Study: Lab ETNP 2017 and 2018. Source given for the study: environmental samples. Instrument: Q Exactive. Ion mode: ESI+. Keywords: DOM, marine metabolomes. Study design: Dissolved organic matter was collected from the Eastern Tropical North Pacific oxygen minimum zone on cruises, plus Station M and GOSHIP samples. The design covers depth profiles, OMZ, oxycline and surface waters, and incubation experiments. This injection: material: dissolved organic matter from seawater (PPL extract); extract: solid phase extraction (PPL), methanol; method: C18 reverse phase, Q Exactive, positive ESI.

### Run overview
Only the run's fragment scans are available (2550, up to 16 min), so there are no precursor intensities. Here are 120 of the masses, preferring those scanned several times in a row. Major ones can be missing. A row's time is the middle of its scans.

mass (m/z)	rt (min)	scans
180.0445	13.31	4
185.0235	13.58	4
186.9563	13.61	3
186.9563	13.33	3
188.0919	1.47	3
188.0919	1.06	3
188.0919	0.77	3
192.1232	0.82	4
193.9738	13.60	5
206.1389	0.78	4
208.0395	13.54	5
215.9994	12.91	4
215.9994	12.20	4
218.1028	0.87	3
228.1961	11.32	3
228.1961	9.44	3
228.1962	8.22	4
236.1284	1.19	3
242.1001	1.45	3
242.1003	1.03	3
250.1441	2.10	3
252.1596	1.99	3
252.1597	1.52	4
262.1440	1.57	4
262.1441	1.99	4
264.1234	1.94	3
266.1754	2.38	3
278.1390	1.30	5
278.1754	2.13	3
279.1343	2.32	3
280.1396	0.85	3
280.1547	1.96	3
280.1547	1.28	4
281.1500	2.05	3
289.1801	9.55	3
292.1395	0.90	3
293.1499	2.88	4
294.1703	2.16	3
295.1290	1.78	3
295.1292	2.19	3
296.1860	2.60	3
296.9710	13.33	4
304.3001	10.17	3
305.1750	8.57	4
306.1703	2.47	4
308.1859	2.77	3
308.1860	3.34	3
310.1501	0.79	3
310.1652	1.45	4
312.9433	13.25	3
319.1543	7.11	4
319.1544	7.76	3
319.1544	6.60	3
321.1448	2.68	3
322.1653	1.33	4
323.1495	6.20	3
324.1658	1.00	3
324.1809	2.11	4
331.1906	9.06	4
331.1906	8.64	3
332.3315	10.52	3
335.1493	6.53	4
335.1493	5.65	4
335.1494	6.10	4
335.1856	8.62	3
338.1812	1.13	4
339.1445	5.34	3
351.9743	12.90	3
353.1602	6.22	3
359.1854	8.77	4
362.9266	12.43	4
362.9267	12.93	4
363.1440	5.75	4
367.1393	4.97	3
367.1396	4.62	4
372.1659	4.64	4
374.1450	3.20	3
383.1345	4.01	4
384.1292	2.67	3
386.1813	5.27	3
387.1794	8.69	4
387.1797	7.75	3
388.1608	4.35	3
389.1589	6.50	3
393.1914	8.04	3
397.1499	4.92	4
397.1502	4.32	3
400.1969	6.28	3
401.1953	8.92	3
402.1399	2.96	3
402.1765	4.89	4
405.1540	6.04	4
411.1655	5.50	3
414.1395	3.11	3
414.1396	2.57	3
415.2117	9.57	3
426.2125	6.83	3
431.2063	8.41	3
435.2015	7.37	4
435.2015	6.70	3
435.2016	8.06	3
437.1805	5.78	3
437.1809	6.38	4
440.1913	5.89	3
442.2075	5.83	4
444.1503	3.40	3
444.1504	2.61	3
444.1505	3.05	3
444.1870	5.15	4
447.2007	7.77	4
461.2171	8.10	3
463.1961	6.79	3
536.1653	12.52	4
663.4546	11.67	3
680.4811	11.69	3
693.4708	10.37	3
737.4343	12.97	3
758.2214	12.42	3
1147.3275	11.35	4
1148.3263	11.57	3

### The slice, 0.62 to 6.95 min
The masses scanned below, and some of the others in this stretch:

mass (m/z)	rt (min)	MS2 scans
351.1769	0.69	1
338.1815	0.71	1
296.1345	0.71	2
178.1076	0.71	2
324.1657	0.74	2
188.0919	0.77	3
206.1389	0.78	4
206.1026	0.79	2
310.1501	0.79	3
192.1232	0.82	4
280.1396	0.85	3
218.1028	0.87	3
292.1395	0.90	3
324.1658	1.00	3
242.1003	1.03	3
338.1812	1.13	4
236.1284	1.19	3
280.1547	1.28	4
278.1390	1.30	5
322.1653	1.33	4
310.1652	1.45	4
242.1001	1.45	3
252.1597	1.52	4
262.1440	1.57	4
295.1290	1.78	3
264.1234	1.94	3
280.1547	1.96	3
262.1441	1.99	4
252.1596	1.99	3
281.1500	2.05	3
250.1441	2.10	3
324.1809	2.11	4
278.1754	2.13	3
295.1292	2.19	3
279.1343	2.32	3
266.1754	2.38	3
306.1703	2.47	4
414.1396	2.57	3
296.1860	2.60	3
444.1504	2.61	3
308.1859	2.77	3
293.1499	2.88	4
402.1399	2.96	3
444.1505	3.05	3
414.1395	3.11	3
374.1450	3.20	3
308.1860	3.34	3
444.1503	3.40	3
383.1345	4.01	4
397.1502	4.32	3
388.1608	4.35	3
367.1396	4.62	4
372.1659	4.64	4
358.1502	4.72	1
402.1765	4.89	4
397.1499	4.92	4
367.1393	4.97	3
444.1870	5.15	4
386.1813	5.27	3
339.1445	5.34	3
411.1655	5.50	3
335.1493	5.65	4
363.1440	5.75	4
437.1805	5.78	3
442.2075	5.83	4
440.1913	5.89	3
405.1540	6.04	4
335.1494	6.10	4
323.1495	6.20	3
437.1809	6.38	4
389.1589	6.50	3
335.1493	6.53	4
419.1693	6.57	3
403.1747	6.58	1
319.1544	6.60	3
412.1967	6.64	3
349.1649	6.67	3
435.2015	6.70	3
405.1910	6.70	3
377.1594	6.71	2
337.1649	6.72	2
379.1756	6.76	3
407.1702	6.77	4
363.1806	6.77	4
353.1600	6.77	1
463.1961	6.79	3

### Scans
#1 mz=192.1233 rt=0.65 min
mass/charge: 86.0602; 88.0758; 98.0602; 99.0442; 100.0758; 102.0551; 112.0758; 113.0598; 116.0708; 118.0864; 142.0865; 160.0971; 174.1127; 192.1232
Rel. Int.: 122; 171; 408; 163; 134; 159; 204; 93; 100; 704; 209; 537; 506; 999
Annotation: Ion C8H18NO4+, likely [M+H]+ of C8H17NO4; structure open. Estimated probability 0.94.
Peak assignments:
192.1232 precursor
174.1127 C8H16NO3+ (loss of H2O)
160.0971 C7H14NO3+ (loss of CH4O)
142.0865 C7H12NO2+
118.0864 C5H12NO2+ (loss of C3H6O2)
116.0708 C5H10NO2+ (loss of C3H8O2)
113.0598 C6H9O2+
112.0758 C6H10NO+
102.0551 C4H8NO2+ (loss of C4H10O2)
100.0758 C5H10NO+ (loss of C3H8O3)
99.0442 C5H7O2+
98.0602 C5H8NO+
88.0758 C4H10NO+
86.0602 C4H8NO+

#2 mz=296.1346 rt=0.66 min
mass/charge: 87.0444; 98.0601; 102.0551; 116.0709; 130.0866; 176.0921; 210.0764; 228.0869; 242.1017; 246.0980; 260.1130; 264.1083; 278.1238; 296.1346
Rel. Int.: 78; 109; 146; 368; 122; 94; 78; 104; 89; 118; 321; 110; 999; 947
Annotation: Ion C11H22NO8+, likely [M+H]+ of C11H21NO8; structure open. Estimated probability 0.96.
Peak assignments:
296.1346 precursor
278.1238 C11H20NO7+ (loss of H2O)
264.1083 C10H18NO7+ (loss of CH4O)
260.1130 C11H18NO6+ (loss of 2 H2O)
246.0980 C10H16NO6+
242.1017 C11H16NO5+ (loss of 3 H2O)
228.0869 C10H14NO5+
210.0764 C10H12NO4+
176.0921 C7H14NO4+
130.0866 C6H12NO2+
116.0709 C5H10NO2+
102.0551 C4H8NO2+
98.0601 C5H8NO+
87.0444 C4H7O2+

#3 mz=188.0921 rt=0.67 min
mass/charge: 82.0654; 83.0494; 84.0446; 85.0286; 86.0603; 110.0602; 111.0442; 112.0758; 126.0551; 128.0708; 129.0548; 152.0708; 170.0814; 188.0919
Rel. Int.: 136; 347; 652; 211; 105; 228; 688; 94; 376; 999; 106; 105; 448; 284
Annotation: Composition C8H14NO4+; not identified further. Estimated probability 1.00. Class: Organooxygen compounds.
Peak assignments:
188.0919 precursor
170.0814 C8H12NO3+ (loss of H2O)
152.0708 C8H10NO2+ (loss of 2 H2O)
129.0548 C6H9O3+ (loss of C2H5NO)
128.0708 C6H10NO2+ (loss of C2H4O2)
126.0551 C6H8NO2+ (loss of C2H6O2)
112.0758 C6H10NO+ (loss of C2H4O3)
111.0442 C6H7O2+ (loss of C2H7NO2)
110.0602 C6H8NO+ (loss of C2H6O3)
86.0603 C4H8NO+
85.0286 C4H5O2+
84.0446 C4H6NO+
83.0494 C5H7O+
82.0654 C5H8N+

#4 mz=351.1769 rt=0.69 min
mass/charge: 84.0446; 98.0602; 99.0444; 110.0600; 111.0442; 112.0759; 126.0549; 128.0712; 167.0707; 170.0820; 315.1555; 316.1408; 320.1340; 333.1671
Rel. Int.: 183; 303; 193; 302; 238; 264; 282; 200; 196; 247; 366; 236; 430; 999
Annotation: Tentative composition C14H27N2O8+. Estimated probability 0.75.
Peak assignments:
333.1671 C14H25N2O7+ (loss of H2O)
320.1340 C13H22NO8+ (loss of CH5N)
315.1555 C14H23N2O6+ (loss of 2 H2O)
170.0820 C8H12NO3+
167.0707 C9H11O3+
128.0712 C6H10NO2+
126.0549 C6H8NO2+
112.0759 C6H10NO+
111.0442 C6H7O2+
110.0600 C6H8NO+
99.0444 C5H7O2+
98.0602 C5H8NO+
84.0446 C4H6NO+

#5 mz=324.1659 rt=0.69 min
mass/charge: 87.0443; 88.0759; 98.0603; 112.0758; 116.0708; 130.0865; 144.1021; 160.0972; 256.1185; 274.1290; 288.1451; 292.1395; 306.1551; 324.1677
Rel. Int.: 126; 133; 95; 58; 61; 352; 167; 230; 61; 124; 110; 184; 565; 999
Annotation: Ion C13H26NO8+, likely [M+H]+ of C13H25NO8; structure open. Estimated probability 0.88.
Peak assignments:
324.1677 precursor
306.1551 C13H24NO7+ (loss of H2O)
292.1395 C12H22NO7+ (loss of CH4O)
288.1451 C13H22NO6+ (loss of 2 H2O)
274.1290 C12H20NO6+
256.1185 C12H18NO5+
160.0972 C7H14NO3+
144.1021 C7H14NO2+
130.0865 C6H12NO2+
116.0708 C5H10NO2+
112.0758 C6H10NO+
98.0603 C5H8NO+
88.0759 C4H10NO+
87.0443 C4H7O2+

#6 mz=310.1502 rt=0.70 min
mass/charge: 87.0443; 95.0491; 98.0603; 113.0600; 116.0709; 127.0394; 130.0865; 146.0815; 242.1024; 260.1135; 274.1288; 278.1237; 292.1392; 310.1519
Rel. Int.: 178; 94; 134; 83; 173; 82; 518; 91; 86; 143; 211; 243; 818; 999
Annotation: Composition C12H24NO8+; not identified further. Estimated probability 1.00.
Peak assignments:
310.1519 precursor
292.1392 C12H22NO7+ (loss of H2O)
278.1237 C11H20NO7+ (loss of CH4O)
274.1288 C12H20NO6+ (loss of 2 H2O)
260.1135 C11H18NO6+
242.1024 C11H16NO5+
146.0815 C6H12NO3+
130.0865 C6H12NO2+
127.0394 C6H7O3+
116.0709 C5H10NO2+
113.0600 C6H9O2+
98.0603 C5H8NO+
95.0491 C6H7O+
87.0443 C4H7O2+

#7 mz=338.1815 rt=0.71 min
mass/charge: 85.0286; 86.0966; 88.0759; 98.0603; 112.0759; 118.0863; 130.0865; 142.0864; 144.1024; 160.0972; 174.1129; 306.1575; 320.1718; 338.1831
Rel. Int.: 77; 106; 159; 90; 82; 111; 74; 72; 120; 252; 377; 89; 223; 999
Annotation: Tentative composition C14H28NO8+. Estimated probability 0.80.
Peak assignments:
338.1831 precursor
320.1718 C14H26NO7+ (loss of H2O)
174.1129 C8H16NO3+
160.0972 C7H14NO3+
144.1024 C7H14NO2+
142.0864 C7H12NO2+
130.0865 C6H12NO2+
118.0863 C5H12NO2+
112.0759 C6H10NO+
98.0603 C5H8NO+
88.0759 C4H10NO+
86.0966 C5H12N+
85.0286 C4H5O2+

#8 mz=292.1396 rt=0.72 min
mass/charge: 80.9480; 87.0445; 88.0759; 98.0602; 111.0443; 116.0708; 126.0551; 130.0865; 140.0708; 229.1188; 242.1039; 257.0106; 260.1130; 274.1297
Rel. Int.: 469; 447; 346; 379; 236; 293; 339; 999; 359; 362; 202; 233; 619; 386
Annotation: Composition C12H22NO7+; not identified further. Estimated probability 0.99.
Peak assignments:
274.1297 C12H20NO6+ (loss of H2O)
260.1130 C11H18NO6+ (loss of CH4O)
140.0708 C7H10NO2+
130.0865 C6H12NO2+
126.0551 C6H8NO2+
116.0708 C5H10NO2+
111.0443 C6H7O2+
98.0602 C5H8NO+
88.0759 C4H10NO+
87.0445 C4H7O2+

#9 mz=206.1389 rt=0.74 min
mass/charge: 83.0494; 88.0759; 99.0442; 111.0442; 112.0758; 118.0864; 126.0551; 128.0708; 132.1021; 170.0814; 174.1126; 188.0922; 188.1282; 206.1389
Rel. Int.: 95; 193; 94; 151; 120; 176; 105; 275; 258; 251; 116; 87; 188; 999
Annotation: Composition C9H20NO4+; not identified further. Estimated probability 1.00.
Peak assignments:
206.1389 precursor
188.1282 C9H18NO3+ (loss of H2O)
174.1126 C8H16NO3+ (loss of CH4O)
132.1021 C6H14NO2+ (loss of C3H6O2)
128.0708 C6H10NO2+
126.0551 C6H8NO2+
118.0864 C5H12NO2+ (loss of C4H8O2)
112.0758 C6H10NO+
111.0442 C6H7O2+
99.0442 C5H7O2+
88.0759 C4H10NO+
83.0494 C5H7O+

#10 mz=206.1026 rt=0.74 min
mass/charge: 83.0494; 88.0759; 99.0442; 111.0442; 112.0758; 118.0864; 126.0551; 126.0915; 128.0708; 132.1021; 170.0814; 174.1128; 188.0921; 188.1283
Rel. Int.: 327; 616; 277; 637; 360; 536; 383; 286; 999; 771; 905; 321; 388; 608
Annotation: Ion C8H16NO5+, likely [M+H]+ of C8H15NO5; structure open. Estimated probability 0.93.
Peak assignments:
188.0921 C8H14NO4+ (loss of H2O)
170.0814 C8H12NO3+ (loss of 2 H2O)
132.1021 C6H14NO2+ (loss of C2H2O3)
128.0708 C6H10NO2+ (loss of C2H6O3)
126.0915 C7H12NO+ (loss of CH4O4)
126.0551 C6H8NO2+
118.0864 C5H12NO2+ (loss of C3H4O3)
112.0758 C6H10NO+ (loss of C2H6O4)
111.0442 C6H7O2+
99.0442 C5H7O2+
88.0759 C4H10NO+
83.0494 C5H7O+

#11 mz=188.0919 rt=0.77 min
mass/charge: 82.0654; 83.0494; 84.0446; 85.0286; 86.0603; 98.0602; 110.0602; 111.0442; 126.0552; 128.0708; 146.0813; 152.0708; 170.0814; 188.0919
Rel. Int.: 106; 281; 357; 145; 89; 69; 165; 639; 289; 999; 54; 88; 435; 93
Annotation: Appears at about the same time as scan 10, and together they fit one molecule, C8H15NO5, as [M+H]+ there and [M+H-H2O]+ here. That would make the ion C8H14NO4+.
Peak assignments:
188.0919 precursor
170.0814 C8H12NO3+ (loss of H2O)
152.0708 C8H10NO2+ (loss of 2 H2O)
146.0813 C6H12NO3+ (loss of C2H2O)
128.0708 C6H10NO2+ (loss of C2H4O2)
126.0552 C6H8NO2+ (loss of C2H6O2)
111.0442 C6H7O2+ (loss of C2H7NO2)
110.0602 C6H8NO+ (loss of C2H6O3)
98.0602 C5H8NO+ (loss of C3H6O3)
86.0603 C4H8NO+
85.0286 C4H5O2+
84.0446 C4H6NO+
83.0494 C5H7O+
82.0654 C5H8N+

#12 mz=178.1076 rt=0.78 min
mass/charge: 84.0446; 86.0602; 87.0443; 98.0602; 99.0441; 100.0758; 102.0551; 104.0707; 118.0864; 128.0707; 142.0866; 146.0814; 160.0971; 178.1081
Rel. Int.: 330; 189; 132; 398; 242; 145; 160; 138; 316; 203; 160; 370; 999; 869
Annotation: Composition C7H16NO4+; not identified further. Estimated probability 1.00.
Peak assignments:
178.1081 precursor
160.0971 C7H14NO3+ (loss of H2O)
146.0814 C6H12NO3+ (loss of CH4O)
142.0866 C7H12NO2+ (loss of 2 H2O)
128.0707 C6H10NO2+
118.0864 C5H12NO2+ (loss of C2H4O2)
104.0707 C4H10NO2+ (loss of C3H6O2)
102.0551 C4H8NO2+ (loss of C3H8O2)
100.0758 C5H10NO+ (loss of C2H6O3)
99.0441 C5H7O2+
98.0602 C5H8NO+
87.0443 C4H7O2+ (loss of C3H9NO2)
86.0602 C4H8NO+ (loss of C3H8O3)
84.0446 C4H6NO+

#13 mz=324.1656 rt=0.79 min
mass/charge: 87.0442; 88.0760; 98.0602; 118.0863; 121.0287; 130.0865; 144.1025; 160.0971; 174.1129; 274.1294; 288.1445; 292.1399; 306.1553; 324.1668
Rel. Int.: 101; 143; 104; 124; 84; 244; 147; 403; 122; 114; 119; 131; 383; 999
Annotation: Ion C13H26NO8+, likely [M+H]+ of C13H25NO8; structure open. Estimated probability 0.86.
Peak assignments:
324.1668 precursor
306.1553 C13H24NO7+ (loss of H2O)
292.1399 C12H22NO7+ (loss of CH4O)
288.1445 C13H22NO6+ (loss of 2 H2O)
274.1294 C12H20NO6+
174.1129 C8H16NO3+
160.0971 C7H14NO3+
144.1025 C7H14NO2+
130.0865 C6H12NO2+
121.0287 C7H5O2+
118.0863 C5H12NO2+
98.0602 C5H8NO+
88.0760 C4H10NO+
87.0442 C4H7O2+

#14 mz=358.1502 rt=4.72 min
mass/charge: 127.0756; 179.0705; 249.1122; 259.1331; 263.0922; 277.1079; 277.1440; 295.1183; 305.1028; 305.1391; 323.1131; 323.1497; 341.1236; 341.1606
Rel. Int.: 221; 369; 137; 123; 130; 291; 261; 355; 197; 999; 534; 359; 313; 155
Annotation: Ion C16H24NO8+, likely [M+NH4]+ of C16H20O8; structure open. Estimated probability 0.98.
Peak assignments:
341.1236 C16H21O8+ (loss of NH3)
323.1131 C16H19O7+ (loss of H2O + NH3)
305.1028 C16H17O6+ (loss of 2 H2O + NH3)
295.1183 C15H19O6+ (loss of CH5NO2)
277.1079 C15H17O5+
263.0922 C14H15O5+
249.1122 C14H17O4+
179.0705 C10H11O3+
127.0756 C7H11O2+

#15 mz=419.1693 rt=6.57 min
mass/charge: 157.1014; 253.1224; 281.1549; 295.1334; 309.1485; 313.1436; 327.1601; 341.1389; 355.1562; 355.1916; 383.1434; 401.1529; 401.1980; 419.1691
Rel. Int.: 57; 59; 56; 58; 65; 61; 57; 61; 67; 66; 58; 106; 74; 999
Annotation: Composition C22H27O8+; not identified further. Estimated probability 0.93.
Peak assignments:
419.1691 precursor
341.1389 C20H21O5+ (loss of C2H6O3)
327.1601 C20H23O4+ (loss of C2H4O4)
313.1436 C19H21O4+
309.1485 C20H21O3+
295.1334 C19H19O3+
281.1549 C19H21O2+
253.1224 C17H17O2+
157.1014 C12H13+

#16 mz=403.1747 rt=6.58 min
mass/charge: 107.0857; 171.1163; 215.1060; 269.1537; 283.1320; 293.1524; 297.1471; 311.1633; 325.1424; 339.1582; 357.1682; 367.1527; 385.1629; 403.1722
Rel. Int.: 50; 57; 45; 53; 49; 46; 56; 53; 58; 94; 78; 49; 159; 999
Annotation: Losses from the precursor: 2 H2O to 367.1527, CH2O2 to 357.1682, CH2O2 + H2O to 339.1582. Fragments with one fitting formula: 107.0857 C8H11+. No formula scored well. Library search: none.

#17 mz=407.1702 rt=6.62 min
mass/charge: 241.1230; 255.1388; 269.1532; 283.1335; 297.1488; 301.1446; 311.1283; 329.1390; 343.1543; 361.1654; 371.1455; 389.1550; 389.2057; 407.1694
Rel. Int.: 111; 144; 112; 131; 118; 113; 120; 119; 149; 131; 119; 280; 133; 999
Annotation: Ion C21H27O8+, likely [M+H]+ of C21H26O8; structure open. A better scan would help confirm this. Estimated probability 0.83.
Peak assignments:
407.1694 precursor
361.1654 C20H25O6+ (loss of CH2O2)
343.1543 C20H23O5+ (loss of CH2O2 + H2O)
329.1390 C19H21O5+ (loss of C2H6O3)
311.1283 C19H19O4+
301.1446 C18H21O4+
297.1488 C19H21O3+
283.1335 C18H19O3+
269.1532 C18H21O2+
255.1388 C17H19O2+
241.1230 C16H17O2+

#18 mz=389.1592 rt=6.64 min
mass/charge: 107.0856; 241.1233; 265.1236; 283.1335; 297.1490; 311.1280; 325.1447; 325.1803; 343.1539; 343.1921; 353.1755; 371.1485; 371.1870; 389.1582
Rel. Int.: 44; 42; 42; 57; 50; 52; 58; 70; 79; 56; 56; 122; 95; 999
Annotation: Tentative composition C21H25O7+. A better scan would help confirm this. Estimated probability 0.81.
Peak assignments:
389.1582 precursor
371.1485 C21H23O6+ (loss of H2O)
343.1539 C20H23O5+ (loss of CH2O2)
325.1447 C20H21O4+ (loss of CH2O2 + H2O)
311.1280 C19H19O4+ (loss of C2H6O3)
297.1490 C19H21O3+ (loss of C2H4O4)
283.1335 C18H19O3+
265.1236 C18H17O2+
241.1233 C16H17O2+
107.0856 C8H11+

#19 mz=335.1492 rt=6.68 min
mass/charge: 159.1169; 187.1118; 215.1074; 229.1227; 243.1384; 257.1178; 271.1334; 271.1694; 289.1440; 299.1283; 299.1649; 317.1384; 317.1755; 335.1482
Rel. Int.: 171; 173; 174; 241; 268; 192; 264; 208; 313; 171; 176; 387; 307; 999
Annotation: Ion C18H23O6+, likely [M+H]+ of C18H22O6; structure open. Estimated probability 0.75.
Peak assignments:
335.1482 precursor
317.1384 C18H21O5+ (loss of H2O)
299.1283 C18H19O4+ (loss of 2 H2O)
289.1440 C17H21O4+ (loss of CH2O2)
271.1334 C17H19O3+ (loss of CH2O2 + H2O)
257.1178 C16H17O3+ (loss of C2H6O3)
243.1384 C16H19O2+ (loss of C2H4O4)
229.1227 C15H17O2+
215.1074 C14H15O2+
187.1118 C13H15O+
159.1169 C12H15+

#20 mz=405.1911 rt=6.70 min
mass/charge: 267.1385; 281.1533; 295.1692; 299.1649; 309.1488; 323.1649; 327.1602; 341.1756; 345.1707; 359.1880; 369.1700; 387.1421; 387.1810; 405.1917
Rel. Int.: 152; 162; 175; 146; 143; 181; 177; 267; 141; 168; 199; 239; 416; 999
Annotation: Ion C22H29O7+, likely [M+H]+ of C22H28O7; structure open. Estimated probability 0.83.
Peak assignments:
405.1917 precursor
387.1810 C22H27O6+ (loss of H2O)
369.1700 C22H25O5+ (loss of 2 H2O)
345.1707 C20H25O5+ (loss of C2H4O2)
341.1756 C21H25O4+ (loss of CH2O2 + H2O)
327.1602 C20H23O4+ (loss of C2H6O3)
323.1649 C21H23O3+
309.1488 C20H21O3+
299.1649 C19H23O3+
295.1692 C20H23O2+
281.1533 C19H21O2+
267.1385 C18H19O2+

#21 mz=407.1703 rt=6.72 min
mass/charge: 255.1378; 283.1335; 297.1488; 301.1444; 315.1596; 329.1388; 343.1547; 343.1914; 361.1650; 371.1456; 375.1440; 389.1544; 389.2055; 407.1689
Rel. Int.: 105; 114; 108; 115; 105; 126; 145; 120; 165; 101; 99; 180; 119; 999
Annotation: Ion C21H27O8+, likely [M+H]+ of C21H26O8; structure open. Estimated probability 0.75.
Peak assignments:
407.1689 precursor
375.1440 C20H23O7+ (loss of CH4O)
361.1650 C20H25O6+ (loss of CH2O2)
343.1547 C20H23O5+ (loss of CH2O2 + H2O)
329.1388 C19H21O5+ (loss of C2H6O3)
315.1596 C19H23O4+ (loss of C2H4O4)
301.1444 C18H21O4+
297.1488 C19H21O3+
283.1335 C18H19O3+
255.1378 C17H19O2+

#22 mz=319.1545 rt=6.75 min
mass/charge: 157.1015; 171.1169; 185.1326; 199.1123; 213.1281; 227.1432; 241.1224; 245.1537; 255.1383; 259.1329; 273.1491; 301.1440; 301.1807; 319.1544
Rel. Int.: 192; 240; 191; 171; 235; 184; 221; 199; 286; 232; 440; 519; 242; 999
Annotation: Composition C18H23O5+; not identified further. Estimated probability 1.00.
Peak assignments:
319.1544 precursor
301.1440 C18H21O4+ (loss of H2O)
273.1491 C17H21O3+ (loss of CH2O2)
259.1329 C16H19O3+ (loss of C2H4O2)
255.1383 C17H19O2+ (loss of CH2O2 + H2O)
245.1537 C16H21O2+ (loss of C2H2O3)
241.1224 C16H17O2+ (loss of C2H6O3)
227.1432 C16H19O+ (loss of C2H4O4)
213.1281 C15H17O+
199.1123 C14H15O+
185.1326 C14H17+
171.1169 C13H15+
157.1015 C12H13+

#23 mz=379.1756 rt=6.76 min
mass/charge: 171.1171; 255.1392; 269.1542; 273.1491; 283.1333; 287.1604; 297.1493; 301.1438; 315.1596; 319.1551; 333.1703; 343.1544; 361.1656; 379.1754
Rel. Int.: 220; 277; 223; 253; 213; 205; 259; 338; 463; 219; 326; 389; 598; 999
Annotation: Ion C20H27O7+, likely [M+H]+ of C20H26O7; structure open. Estimated probability 0.88.
Peak assignments:
379.1754 precursor
361.1656 C20H25O6+ (loss of H2O)
343.1544 C20H23O5+ (loss of 2 H2O)
333.1703 C19H25O5+ (loss of CH2O2)
319.1551 C18H23O5+ (loss of C2H4O2)
315.1596 C19H23O4+ (loss of CH2O2 + H2O)
301.1438 C18H21O4+ (loss of C2H6O3)
297.1493 C19H21O3+
283.1333 C18H19O3+
273.1491 C17H21O3+
269.1542 C18H21O2+
255.1392 C17H19O2+
171.1171 C13H15+

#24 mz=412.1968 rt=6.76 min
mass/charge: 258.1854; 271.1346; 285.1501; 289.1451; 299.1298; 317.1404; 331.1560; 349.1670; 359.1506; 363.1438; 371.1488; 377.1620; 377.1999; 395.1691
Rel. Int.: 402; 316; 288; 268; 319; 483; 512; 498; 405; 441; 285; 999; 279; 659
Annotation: Composition C20H30NO8+; not identified further. This ion alone may not settle the call.

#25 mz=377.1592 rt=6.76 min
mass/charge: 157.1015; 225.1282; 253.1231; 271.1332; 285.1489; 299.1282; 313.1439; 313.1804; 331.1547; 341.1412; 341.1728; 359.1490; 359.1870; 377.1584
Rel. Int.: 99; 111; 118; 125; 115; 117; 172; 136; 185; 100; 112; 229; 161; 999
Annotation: Composition C20H25O7+; not identified further. Estimated probability 1.00.
Peak assignments:
377.1584 precursor
359.1490 C20H23O6+ (loss of H2O)
331.1547 C19H23O5+ (loss of CH2O2)
313.1439 C19H21O4+ (loss of CH2O2 + H2O)
299.1282 C18H19O4+ (loss of C2H6O3)
285.1489 C18H21O3+ (loss of C2H4O4)
271.1332 C17H19O3+
253.1231 C17H17O2+
225.1282 C16H17O+
157.1015 C12H13+

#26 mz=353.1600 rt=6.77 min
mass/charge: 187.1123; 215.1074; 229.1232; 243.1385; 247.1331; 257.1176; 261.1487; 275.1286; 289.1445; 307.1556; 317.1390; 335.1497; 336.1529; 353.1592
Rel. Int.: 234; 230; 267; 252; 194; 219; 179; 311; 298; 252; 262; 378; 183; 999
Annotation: Ion C18H25O7+, likely [M+H]+ of C18H24O7; structure open. Estimated probability 0.93.
Peak assignments:
353.1592 precursor
335.1497 C18H23O6+ (loss of H2O)
317.1390 C18H21O5+ (loss of 2 H2O)
289.1445 C17H21O4+ (loss of CH2O2 + H2O)
275.1286 C16H19O4+ (loss of C2H6O3)
261.1487 C16H21O3+ (loss of C2H4O4)
257.1176 C16H17O3+
247.1331 C15H19O3+
243.1385 C16H19O2+
229.1232 C15H17O2+
215.1074 C14H15O2+
187.1123 C13H15O+

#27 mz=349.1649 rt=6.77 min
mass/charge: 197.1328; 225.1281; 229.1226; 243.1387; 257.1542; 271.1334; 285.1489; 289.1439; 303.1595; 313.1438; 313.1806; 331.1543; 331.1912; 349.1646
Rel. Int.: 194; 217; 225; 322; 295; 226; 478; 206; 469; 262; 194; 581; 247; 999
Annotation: Composition C19H25O6+; not identified further. Estimated probability 1.00.
Peak assignments:
349.1646 precursor
331.1543 C19H23O5+ (loss of H2O)
313.1438 C19H21O4+ (loss of 2 H2O)
303.1595 C18H23O4+ (loss of CH2O2)
289.1439 C17H21O4+ (loss of C2H4O2)
285.1489 C18H21O3+ (loss of CH2O2 + H2O)
271.1334 C17H19O3+ (loss of C2H6O3)
257.1542 C17H21O2+ (loss of C2H4O4)
243.1387 C16H19O2+
229.1226 C15H17O2+
225.1281 C16H17O+
197.1328 C15H17+

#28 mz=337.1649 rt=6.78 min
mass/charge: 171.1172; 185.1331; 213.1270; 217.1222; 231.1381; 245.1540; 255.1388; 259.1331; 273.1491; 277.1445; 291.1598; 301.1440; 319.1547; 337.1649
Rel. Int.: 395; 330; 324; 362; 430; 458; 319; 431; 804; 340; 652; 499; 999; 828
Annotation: Ion C18H25O6+, likely [M+H]+ of C18H24O6; structure open. Estimated probability 0.97.
Peak assignments:
337.1649 precursor
319.1547 C18H23O5+ (loss of H2O)
301.1440 C18H21O4+ (loss of 2 H2O)
291.1598 C17H23O4+ (loss of CH2O2)
277.1445 C16H21O4+ (loss of C2H4O2)
273.1491 C17H21O3+ (loss of CH2O2 + H2O)
259.1331 C16H19O3+ (loss of C2H6O3)
255.1388 C17H19O2+
245.1540 C16H21O2+ (loss of C2H4O4)
231.1381 C15H19O2+
217.1222 C14H17O2+
213.1270 C15H17O+
185.1331 C14H17+
171.1172 C13H15+

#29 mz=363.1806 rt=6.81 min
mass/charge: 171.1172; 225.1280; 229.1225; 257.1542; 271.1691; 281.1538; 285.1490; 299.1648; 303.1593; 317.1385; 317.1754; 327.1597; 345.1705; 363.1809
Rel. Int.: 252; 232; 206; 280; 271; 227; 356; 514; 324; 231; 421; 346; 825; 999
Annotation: Composition C20H27O6+; not identified further. Estimated probability 1.00.
Peak assignments:
363.1809 precursor
345.1705 C20H25O5+ (loss of H2O)
327.1597 C20H23O4+ (loss of 2 H2O)
317.1754 C19H25O4+ (loss of CH2O2)
317.1385 C18H21O5+ (loss of C2H6O)
303.1593 C18H23O4+ (loss of C2H4O2)
299.1648 C19H23O3+ (loss of CH2O2 + H2O)
285.1490 C18H21O3+ (loss of C2H6O3)
281.1538 C19H21O2+
271.1691 C18H23O2+ (loss of C2H4O4)
257.1542 C17H21O2+
229.1225 C15H17O2+
225.1280 C16H17O+
171.1172 C13H15+

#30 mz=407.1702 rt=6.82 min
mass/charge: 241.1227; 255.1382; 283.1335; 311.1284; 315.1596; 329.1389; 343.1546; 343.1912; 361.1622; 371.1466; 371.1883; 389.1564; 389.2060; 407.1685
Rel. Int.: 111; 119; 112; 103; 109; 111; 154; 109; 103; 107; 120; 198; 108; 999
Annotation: Tentative composition C21H27O8+. Estimated probability 0.65.
Peak assignments:
407.1685 precursor
343.1546 C20H23O5+ (loss of CH2O2 + H2O)
329.1389 C19H21O5+ (loss of C2H6O3)
315.1596 C19H23O4+ (loss of C2H4O4)
311.1284 C19H19O4+
283.1335 C18H19O3+
255.1382 C17H19O2+
241.1227 C16H17O2+

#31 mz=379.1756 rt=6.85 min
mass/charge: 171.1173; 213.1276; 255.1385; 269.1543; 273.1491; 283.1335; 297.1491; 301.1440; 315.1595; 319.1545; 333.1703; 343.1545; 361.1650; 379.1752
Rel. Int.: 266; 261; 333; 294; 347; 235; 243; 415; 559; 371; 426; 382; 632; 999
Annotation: Ion C20H27O7+, likely [M+H]+ of C20H26O7; structure open. Estimated probability 0.90.
Peak assignments:
379.1752 precursor
361.1650 C20H25O6+ (loss of H2O)
343.1545 C20H23O5+ (loss of 2 H2O)
333.1703 C19H25O5+ (loss of CH2O2)
319.1545 C18H23O5+ (loss of C2H4O2)
315.1595 C19H23O4+ (loss of CH2O2 + H2O)
301.1440 C18H21O4+ (loss of C2H6O3)
297.1491 C19H21O3+
283.1335 C18H19O3+
273.1491 C17H21O3+
269.1543 C18H21O2+
255.1385 C17H19O2+
213.1276 C15H17O+
171.1173 C13H15+

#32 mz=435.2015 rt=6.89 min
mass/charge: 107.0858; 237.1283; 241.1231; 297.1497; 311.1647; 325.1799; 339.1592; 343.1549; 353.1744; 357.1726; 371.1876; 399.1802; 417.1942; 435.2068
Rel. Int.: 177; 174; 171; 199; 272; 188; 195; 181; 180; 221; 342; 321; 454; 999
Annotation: Tentative composition C23H31O8+. Estimated probability 0.81.
Peak assignments:
435.2068 precursor
399.1802 C23H27O6+ (loss of 2 H2O)
353.1744 C22H25O4+
343.1549 C20H23O5+ (loss of C3H8O3)
339.1592 C21H23O4+
325.1799 C21H25O3+
311.1647 C20H23O3+
297.1497 C19H21O3+
241.1231 C16H17O2+
237.1283 C17H17O+
107.0858 C8H11+

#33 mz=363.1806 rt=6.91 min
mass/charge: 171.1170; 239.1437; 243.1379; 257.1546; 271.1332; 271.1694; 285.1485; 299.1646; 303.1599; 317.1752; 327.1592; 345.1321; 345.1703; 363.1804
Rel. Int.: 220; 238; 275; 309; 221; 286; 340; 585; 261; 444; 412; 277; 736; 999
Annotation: Composition C20H27O6+; not identified further. Estimated probability 1.00.
Peak assignments:
363.1804 precursor
345.1703 C20H25O5+ (loss of H2O)
327.1592 C20H23O4+ (loss of 2 H2O)
317.1752 C19H25O4+ (loss of CH2O2)
303.1599 C18H23O4+ (loss of C2H4O2)
299.1646 C19H23O3+ (loss of CH2O2 + H2O)
285.1485 C18H21O3+ (loss of C2H6O3)
271.1694 C18H23O2+ (loss of C2H4O4)
271.1332 C17H19O3+ (loss of C3H8O3)
257.1546 C17H21O2+
243.1379 C16H19O2+
239.1437 C17H19O+
171.1170 C13H15+

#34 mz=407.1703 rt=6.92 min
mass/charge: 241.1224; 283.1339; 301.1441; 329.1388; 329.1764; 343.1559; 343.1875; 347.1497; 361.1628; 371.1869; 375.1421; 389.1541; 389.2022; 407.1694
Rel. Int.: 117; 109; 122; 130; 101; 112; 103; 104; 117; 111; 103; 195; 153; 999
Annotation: Tentative composition C21H27O8+. Estimated probability 0.88.
Peak assignments:
407.1694 precursor
347.1497 C19H23O6+ (loss of C2H4O2)
329.1388 C19H21O5+ (loss of C2H6O3)
301.1441 C18H21O4+
283.1339 C18H19O3+
241.1224 C16H17O2+

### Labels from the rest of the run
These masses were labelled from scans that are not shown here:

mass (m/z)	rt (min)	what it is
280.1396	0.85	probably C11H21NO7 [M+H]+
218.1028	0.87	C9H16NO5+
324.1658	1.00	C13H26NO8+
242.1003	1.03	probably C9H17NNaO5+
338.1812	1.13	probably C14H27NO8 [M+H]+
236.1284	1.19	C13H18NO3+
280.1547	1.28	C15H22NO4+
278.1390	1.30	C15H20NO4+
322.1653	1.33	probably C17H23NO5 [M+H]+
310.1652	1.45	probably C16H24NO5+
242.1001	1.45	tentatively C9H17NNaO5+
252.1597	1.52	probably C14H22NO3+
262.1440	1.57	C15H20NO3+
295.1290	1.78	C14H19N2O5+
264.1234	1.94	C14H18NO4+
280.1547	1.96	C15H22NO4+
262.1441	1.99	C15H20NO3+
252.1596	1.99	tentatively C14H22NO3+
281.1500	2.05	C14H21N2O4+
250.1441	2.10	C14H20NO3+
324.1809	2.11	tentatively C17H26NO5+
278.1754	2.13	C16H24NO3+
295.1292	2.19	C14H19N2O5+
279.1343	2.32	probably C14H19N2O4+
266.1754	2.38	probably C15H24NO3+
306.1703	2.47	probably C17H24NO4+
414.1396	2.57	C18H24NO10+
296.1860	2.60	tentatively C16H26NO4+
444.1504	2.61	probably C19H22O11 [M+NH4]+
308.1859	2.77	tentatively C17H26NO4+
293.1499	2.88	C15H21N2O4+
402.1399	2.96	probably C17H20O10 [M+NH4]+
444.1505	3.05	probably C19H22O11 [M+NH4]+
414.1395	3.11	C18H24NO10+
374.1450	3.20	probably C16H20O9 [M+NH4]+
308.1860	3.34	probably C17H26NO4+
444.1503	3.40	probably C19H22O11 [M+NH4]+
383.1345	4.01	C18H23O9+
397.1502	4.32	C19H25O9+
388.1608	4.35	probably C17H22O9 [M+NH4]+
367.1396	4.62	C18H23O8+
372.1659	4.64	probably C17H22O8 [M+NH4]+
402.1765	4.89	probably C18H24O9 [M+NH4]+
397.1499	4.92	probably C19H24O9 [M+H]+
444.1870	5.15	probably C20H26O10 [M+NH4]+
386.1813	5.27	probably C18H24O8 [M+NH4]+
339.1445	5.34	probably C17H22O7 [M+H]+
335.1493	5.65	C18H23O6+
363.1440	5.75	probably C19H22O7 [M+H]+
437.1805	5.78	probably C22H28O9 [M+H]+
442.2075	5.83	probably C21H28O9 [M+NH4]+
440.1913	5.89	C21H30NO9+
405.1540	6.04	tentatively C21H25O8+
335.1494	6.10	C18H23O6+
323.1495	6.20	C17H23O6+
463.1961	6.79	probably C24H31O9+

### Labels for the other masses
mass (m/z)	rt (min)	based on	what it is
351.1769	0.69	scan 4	tentatively C14H27N2O8+
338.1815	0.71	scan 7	tentatively C14H28NO8+
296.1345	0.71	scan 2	probably C11H21NO8 [M+H]+
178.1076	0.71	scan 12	C7H16NO4+
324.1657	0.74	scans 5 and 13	probably C13H25NO8 [M+H]+
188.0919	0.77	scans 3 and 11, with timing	probably [M+H-H2O]+ of the molecule that gives 206.1026 (C8H15NO5)
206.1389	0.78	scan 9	C9H20NO4+
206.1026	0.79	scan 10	probably C8H15NO5 [M+H]+
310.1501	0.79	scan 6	C12H24NO8+
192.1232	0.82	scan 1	probably C8H17NO4 [M+H]+
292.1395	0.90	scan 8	C12H22NO7+
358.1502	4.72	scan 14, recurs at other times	probably C16H20O8 [M+NH4]+ (perhaps background, or a peak's tail)
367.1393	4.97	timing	probably [M+H-H2O]+ of the molecule that gives 402.1765 (C18H24O9)
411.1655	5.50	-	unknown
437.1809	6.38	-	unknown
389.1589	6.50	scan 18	tentatively C21H25O7+
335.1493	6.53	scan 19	probably C18H22O6 [M+H]+
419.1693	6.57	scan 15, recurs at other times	C22H27O8+ (perhaps background, or a peak's tail)
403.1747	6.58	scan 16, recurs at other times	unknown (perhaps background, or a peak's tail)
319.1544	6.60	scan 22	C18H23O5+
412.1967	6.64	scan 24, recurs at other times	probably C20H30NO8+ (perhaps background, or a peak's tail)
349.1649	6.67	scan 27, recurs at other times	C19H25O6+ (perhaps background, or a peak's tail)
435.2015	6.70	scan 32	tentatively C23H31O8+
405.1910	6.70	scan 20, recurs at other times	probably C22H28O7 [M+H]+ (perhaps background, or a peak's tail)
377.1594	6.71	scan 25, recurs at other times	C20H25O7+ (perhaps background, or a peak's tail)
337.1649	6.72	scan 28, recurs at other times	probably C18H24O6 [M+H]+ (perhaps background, or a peak's tail)
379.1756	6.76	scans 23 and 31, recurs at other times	probably C20H26O7 [M+H]+ (perhaps background, or a peak's tail)
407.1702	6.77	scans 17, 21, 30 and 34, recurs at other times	probably C21H26O8 [M+H]+ (perhaps background, or a peak's tail)
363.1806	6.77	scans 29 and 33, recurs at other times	C20H27O6+ (perhaps background, or a peak's tail)
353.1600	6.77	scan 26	probably C18H24O7 [M+H]+

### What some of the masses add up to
- At 0.79 min, 2 masses probably come from one molecule, C8H15NO5: 206.1026 [M+H]+ and 188.0919 [M+H-H2O]+.
- At 4.89 min, 2 masses probably come from one molecule, C18H24O9: 402.1765 [M+NH4]+ and 367.1393 [M+H-H2O]+.